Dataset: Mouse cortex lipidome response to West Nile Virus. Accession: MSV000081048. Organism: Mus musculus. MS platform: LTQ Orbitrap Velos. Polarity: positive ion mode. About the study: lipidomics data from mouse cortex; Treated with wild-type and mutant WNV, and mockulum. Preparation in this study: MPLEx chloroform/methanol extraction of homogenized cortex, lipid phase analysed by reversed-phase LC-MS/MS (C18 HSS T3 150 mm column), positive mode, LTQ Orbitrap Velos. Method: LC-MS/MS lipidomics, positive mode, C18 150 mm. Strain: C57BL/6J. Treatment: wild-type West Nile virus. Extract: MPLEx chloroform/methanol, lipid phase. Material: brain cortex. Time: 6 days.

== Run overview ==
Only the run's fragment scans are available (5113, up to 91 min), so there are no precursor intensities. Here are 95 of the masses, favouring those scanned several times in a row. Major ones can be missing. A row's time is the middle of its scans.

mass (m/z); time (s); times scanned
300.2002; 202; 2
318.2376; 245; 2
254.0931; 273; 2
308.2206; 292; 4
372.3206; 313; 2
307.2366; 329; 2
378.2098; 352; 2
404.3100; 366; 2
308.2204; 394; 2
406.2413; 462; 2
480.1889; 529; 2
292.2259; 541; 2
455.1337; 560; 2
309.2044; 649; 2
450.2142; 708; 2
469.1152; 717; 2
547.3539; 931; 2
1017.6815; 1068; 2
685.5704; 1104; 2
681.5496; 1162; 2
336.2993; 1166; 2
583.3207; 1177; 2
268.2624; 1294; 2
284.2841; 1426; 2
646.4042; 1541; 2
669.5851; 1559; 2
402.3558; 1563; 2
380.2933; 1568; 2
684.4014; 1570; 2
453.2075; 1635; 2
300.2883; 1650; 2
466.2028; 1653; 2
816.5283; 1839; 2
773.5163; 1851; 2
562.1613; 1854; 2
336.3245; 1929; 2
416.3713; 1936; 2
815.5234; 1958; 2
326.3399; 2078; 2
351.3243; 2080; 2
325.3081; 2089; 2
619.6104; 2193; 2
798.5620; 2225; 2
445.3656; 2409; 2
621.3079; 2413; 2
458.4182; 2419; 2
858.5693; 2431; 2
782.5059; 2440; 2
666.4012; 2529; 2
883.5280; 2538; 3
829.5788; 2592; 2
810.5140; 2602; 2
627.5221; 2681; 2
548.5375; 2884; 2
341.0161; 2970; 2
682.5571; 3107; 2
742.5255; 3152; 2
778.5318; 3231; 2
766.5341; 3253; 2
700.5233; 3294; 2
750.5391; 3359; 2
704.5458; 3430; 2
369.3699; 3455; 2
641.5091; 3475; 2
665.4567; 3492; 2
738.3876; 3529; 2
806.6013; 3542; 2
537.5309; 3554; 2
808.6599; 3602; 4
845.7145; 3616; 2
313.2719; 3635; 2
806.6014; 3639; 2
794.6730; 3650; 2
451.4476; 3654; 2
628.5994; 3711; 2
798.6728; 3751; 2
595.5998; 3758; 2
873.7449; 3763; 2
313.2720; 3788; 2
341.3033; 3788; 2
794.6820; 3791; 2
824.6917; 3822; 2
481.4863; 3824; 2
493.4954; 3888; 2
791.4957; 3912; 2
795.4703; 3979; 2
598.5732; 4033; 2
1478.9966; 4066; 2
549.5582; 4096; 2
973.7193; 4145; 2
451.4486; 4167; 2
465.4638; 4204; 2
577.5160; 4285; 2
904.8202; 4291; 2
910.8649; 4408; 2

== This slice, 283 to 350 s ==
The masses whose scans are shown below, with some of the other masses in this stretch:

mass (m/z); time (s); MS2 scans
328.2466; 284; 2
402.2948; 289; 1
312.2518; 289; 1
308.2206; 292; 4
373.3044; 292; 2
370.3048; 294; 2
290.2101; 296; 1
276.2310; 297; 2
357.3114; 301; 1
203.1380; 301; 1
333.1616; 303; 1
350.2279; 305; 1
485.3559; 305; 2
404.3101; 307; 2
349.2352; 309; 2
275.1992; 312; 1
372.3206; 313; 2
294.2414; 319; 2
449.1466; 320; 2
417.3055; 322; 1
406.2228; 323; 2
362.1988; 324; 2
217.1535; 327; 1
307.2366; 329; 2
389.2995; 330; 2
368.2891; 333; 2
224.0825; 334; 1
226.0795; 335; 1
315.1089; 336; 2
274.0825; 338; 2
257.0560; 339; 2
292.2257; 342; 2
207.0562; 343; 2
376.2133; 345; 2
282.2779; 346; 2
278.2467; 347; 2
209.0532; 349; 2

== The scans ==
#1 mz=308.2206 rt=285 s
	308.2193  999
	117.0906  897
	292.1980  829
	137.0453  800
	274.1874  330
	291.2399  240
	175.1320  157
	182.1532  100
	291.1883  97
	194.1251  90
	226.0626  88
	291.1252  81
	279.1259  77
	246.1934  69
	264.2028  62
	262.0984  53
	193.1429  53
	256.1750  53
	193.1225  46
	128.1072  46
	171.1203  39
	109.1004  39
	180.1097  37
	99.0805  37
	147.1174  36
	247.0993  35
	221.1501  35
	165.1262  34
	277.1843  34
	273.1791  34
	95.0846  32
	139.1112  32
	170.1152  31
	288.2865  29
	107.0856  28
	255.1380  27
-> Low-mass fragments fit 128.1072 C7H14NO+, 117.0906 C6H13O2+. No confident formula. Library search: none.

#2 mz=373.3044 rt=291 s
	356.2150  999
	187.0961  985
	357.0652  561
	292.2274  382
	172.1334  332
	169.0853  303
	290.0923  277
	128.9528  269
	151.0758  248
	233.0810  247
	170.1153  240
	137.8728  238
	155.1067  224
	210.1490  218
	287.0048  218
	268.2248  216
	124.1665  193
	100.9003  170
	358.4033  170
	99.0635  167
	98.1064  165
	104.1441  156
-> Low-mass fragments fit 172.1334 C9H18NO2+, 155.1067 C9H15O2+. No confident formula. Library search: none.

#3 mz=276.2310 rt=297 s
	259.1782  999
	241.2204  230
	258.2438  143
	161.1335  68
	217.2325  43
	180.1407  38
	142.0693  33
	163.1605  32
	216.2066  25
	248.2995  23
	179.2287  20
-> Composition C18H30NO+; not identified further. A better scan would help confirm this. Some main peaks are unassigned, so the spectrum may be mixed.

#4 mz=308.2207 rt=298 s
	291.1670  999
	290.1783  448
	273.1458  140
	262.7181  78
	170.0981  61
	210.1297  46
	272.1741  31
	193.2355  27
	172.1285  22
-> Best ion formula, uncertain: C18H30NO3+. Some main peaks are unassigned, so the spectrum may be mixed.

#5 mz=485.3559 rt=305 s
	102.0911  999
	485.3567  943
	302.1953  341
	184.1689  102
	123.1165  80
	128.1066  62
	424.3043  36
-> [M+H]+ of C26H48N2O6, probably CC1(C)CC(OC(=O)CCC(=O)OC2CC(C)(C)N(CCO)C(C)(C)C2)CC(C)(C)N1CCO. (p = 0.72). Likely class: Piperidines.
Fragment ions:
  102.0911 C5H12NO+
  123.1165 C9H15+
  128.1066 C7H14NO+
  184.1689 C11H22NO+ from *C1CC(C)(C)N(CCO)C(C)(C)C1
  302.1953 C15H28NO5+ from *OC(=O)CCC(=O)OC1CC(C)(C)N(CCO)C(C)(C)C1
  485.3567 precursor
Possible structures for C26H48N2O6 [M+H]+ (probability):
  CC1(C)CC(OC(=O)CCC(=O)OC2CC(C)(C)N(CCO)C(C)(C)C2)CC(C)(C)N1CCO: 72%
  CCON1C(C)(C)CC(OC(=O)CCC(=O)OC2CC(C)(C)N(OCC)C(C)(C)C2)CC1(C)C: 4%
  none of these: 24%

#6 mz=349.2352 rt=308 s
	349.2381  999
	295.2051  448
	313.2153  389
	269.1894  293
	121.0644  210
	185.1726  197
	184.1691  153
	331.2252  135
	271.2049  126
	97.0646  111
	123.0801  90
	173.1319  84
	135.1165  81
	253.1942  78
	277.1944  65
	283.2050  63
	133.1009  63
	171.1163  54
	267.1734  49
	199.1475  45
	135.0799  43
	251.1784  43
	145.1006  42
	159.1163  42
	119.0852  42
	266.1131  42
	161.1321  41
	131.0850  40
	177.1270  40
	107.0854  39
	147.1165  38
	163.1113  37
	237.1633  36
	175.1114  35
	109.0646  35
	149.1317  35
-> C21H33O4+; most likely C21H32O4 as [M+H]+. No structure assigned. (p = 0.94). Likely class: Steroids and steroid derivatives.
Fragment ions:
  97.0646 C6H9O+
  107.0854 C8H11+
  109.0646 C7H9O+
  119.0852 C9H11+
  121.0644 C8H9O+
  123.0801 C8H11O+
  131.0850 C10H11+
  133.1009 C10H13+
  135.0799 C9H11O+
  135.1165 C10H15+
  145.1006 C11H13+
  147.1165 C11H15+
  149.1317 C11H17+
  159.1163 C12H15+
  161.1321 C12H17+
  163.1113 C11H15O+
  171.1163 C13H15+
  173.1319 C13H17+
  175.1114 C12H15O+
  177.1270 C12H17O+
  199.1475 C15H19+
  237.1633 C18H21+
  251.1784 C19H23+
  253.1942 C19H25+
  267.1734 C19H23O+
  269.1894 C19H25O+
  271.2049 C19H27O+ (C2H6O3 lost)
  277.1944 C21H25+
  283.2050 C20H27O+
  295.2051 C21H27O+ (3 H2O lost)
  313.2153 C21H29O2+ (2 H2O lost)
  331.2252 C21H31O3+ (H2O lost)
  349.2381 precursor
Possible structures for C21H32O4 [M+H]+ (probability):
  20beta-dihydrocorticosterone, CC12CCC(=O)C=C1CCC1C2C(O)CC2(C)C(C(O)CO)CCC12: 52%
  CC12CCC3C(CCC4=CC(=O)CC(O)C43C)C1CCC2C(O)CO: 5%
  none of these: 43%

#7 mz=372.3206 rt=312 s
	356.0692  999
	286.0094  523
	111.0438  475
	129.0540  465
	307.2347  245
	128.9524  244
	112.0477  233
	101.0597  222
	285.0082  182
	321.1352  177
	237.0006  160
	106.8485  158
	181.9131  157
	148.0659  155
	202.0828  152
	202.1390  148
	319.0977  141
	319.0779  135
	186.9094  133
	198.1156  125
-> Low-mass fragments fit 111.0438 C6H7O2+, 101.0597 C5H9O2+. No confident formula. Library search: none.

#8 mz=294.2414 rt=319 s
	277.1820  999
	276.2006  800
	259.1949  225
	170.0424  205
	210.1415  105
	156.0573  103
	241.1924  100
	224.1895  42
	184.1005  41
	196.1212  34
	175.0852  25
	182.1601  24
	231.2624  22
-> Composition C18H32NO2+; not identified further. A better scan would help confirm this. Some main peaks are unassigned, so the spectrum may be mixed.

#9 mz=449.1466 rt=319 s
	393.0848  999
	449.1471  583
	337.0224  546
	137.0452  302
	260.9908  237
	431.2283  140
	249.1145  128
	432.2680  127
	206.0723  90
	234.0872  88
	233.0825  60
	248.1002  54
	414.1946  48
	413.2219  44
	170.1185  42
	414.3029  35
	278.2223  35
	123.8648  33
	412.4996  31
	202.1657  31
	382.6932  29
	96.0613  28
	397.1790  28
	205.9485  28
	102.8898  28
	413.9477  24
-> Mass differences fit C4H8 to 393.0848. Tentative formulas, best first: C20H25N4O6S+ 0.15. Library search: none.

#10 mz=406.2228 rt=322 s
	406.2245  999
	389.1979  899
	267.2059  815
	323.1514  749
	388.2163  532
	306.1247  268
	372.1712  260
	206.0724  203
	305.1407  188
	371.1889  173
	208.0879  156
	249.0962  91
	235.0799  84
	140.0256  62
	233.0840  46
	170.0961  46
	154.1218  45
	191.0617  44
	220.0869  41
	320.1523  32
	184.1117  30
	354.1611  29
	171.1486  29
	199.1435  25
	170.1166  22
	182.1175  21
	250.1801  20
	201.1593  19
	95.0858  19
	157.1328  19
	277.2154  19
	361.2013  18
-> C22H33ClN3O2+; most likely C22H32ClN3O2 as [M+H]+. No structure assigned. (p = 0.82).
Fragment ions:
  140.0256 C7H7ClN+
  154.1218 C9H16NO+
  170.0961 C12H12N+
  191.0617 C12H12Cl+
  206.0724 C12H13ClN+
  208.0879 C12H15ClN+
  233.0840 C13H14ClN2+
  267.2059 C15H27N2O2+
  305.1407 C17H22ClN2O+
  306.1247 C17H21ClNO2+
  323.1514 C17H24ClN2O2+ (C5H9N lost)
  371.1889 C22H28ClN2O+ (H2O + NH3 lost)
  389.1979 C22H30ClN2O2+ (NH3 lost)
  406.2245 precursor

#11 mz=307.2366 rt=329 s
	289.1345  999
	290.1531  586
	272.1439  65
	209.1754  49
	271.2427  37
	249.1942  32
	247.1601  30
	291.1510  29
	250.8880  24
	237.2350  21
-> Composition C18H31N2O2+; not identified further. A better scan would help confirm this. Some main peaks are unassigned, so the spectrum may be mixed.

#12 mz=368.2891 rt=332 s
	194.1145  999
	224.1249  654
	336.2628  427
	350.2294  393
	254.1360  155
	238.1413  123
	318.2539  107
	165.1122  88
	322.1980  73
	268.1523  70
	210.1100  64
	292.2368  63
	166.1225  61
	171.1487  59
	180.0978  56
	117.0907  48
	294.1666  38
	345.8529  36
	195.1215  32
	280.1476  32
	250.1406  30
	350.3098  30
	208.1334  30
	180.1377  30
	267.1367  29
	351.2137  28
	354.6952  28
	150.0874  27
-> Mass differences fit CH4O to 336.2628. Low-mass fragments fit 166.1225 C10H16NO+. No confident formula. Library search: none.

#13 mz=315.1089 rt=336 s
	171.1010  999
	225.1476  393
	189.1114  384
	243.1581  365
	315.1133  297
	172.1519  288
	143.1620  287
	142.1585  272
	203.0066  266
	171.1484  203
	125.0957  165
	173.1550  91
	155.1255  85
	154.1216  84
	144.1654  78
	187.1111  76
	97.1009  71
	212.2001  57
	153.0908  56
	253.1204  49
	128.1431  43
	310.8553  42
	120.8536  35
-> Low-mass fragments fit 125.0957 C8H13O+, 97.1009 C7H13+. No confident formula. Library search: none.

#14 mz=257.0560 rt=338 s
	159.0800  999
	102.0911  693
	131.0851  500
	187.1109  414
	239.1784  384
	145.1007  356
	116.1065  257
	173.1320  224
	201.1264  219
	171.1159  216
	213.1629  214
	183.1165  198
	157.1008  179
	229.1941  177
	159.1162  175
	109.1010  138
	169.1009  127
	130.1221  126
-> Mass differences fit H3PO4 to 159.0800. Low-mass fragments fit 145.1007 C11H13+, 131.0851 C10H11+, 109.1010 C8H13+. No confident formula. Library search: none.

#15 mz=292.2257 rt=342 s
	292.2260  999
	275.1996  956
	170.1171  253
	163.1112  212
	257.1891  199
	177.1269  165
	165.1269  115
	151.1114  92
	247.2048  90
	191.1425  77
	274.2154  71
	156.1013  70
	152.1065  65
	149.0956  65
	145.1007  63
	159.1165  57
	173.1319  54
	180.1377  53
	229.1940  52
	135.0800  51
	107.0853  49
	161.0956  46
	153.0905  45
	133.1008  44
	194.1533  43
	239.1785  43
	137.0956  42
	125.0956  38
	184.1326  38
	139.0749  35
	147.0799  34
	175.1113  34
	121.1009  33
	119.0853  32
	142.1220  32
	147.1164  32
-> Composition C18H30NO2+; not identified further. (p = 1.00).
Fragment ions:
  107.0853 C8H11+
  133.1008 C10H13+
  135.0800 C9H11O+
  137.0956 C9H13O+
  145.1007 C11H13+
  149.0956 C10H13O+
  151.1114 C10H15O+
  152.1065 C9H14NO+
  153.0905 C9H13O2+
  156.1013 C8H14NO2+
  159.1165 C12H15+
  161.0956 C11H13O+
  163.1112 C11H15O+
  165.1269 C11H17O+
  170.1171 C9H16NO2+
  173.1319 C13H17+
  177.1269 C12H17O+
  180.1377 C11H18NO+
  191.1425 C13H19O+
  194.1533 C12H20NO+ (C6H10O lost)
  229.1940 C17H25+ (CH5NO2 lost)
  239.1785 C18H23+ (2 H2O + NH3 lost)
  247.2048 C17H27O+ (CH3NO lost)
  257.1891 C18H25O+ (H2O + NH3 lost)
  274.2154 C18H28NO+ (H2O lost)
  275.1996 C18H27O2+ (NH3 lost)
  292.2260 precursor

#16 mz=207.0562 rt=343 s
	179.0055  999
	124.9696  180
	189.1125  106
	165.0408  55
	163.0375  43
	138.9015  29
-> Composition C12H12ClO+; not identified further. A better scan would help confirm this. Some main peaks are unassigned, so the spectrum may be mixed.

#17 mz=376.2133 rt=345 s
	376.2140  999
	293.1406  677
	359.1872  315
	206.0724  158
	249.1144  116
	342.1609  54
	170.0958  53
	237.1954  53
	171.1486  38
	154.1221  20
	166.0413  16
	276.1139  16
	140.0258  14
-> C21H31ClN3O+; most likely C21H30ClN3O as [M+H]+. No structure assigned. (p = 0.78).
Fragment ions:
  170.0958 C12H12N+
  171.1486 C9H19N2O+
  206.0724 C12H13ClN+
  237.1954 C14H25N2O+
  249.1144 C14H18ClN2+
  293.1406 C16H22ClN2O+ (C5H9N lost)
  359.1872 C21H28ClN2O+ (NH3 lost)
  376.2140 precursor

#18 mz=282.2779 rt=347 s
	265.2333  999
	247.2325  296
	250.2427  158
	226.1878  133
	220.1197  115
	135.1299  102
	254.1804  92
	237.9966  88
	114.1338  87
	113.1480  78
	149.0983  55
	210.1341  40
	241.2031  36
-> Best ion formula, uncertain: C18H36NO+. Some main peaks are unassigned, so the spectrum may be mixed.

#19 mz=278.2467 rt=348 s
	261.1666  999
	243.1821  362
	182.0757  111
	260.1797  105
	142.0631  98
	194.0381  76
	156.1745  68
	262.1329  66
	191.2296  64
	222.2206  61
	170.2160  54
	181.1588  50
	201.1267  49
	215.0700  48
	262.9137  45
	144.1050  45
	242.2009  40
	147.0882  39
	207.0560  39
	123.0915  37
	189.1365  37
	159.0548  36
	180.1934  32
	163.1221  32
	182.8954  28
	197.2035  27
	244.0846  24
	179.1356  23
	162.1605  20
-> Composition C18H32NO+; not identified further. A better scan would help confirm this. Some main peaks are unassigned, so the spectrum may be mixed.

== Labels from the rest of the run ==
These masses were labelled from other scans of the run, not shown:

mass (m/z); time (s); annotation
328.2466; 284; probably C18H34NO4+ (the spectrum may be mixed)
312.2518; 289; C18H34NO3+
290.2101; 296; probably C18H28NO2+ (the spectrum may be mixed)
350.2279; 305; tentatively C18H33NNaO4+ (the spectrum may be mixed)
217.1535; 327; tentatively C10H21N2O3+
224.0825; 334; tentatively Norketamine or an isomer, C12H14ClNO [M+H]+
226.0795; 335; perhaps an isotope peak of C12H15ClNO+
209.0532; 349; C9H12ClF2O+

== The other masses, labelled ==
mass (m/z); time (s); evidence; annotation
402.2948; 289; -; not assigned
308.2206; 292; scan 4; tentatively C18H30NO3+ (the spectrum may be mixed)
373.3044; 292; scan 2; not assigned
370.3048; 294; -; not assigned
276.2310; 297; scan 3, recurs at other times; probably C18H30NO+ (the spectrum may be mixed) (perhaps background, or a peak's tail)
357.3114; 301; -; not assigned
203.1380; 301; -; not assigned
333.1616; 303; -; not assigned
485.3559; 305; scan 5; likely CC1(C)CC(OC(=O)CCC(=O)OC2CC(C)(C)N(CCO)C(C)(C)C2)CC(C)(C)N1CCO, C26H48N2O6 [M+H]+, usually a lab contaminant
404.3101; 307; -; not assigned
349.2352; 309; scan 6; probably C21H32O4 [M+H]+
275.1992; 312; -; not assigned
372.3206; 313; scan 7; not assigned
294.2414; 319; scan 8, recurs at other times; probably C18H32NO2+ (the spectrum may be mixed) (perhaps background, or a peak's tail)
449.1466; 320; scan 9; not assigned
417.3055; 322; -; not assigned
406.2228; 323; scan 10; probably C22H32ClN3O2 [M+H]+
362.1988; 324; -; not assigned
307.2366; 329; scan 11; probably C18H31N2O2+ (the spectrum may be mixed)
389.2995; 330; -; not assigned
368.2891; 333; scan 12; not assigned
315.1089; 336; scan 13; not assigned
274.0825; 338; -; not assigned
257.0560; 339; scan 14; not assigned
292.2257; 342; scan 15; C18H30NO2+
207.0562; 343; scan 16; probably C12H12ClO+ (the spectrum may be mixed)
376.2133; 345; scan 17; probably C21H30ClN3O [M+H]+
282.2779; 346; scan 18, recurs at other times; tentatively C18H36NO+ (the spectrum may be mixed) (perhaps background, or a peak's tail)
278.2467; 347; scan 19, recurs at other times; probably C18H32NO+ (the spectrum may be mixed) (perhaps background, or a peak's tail)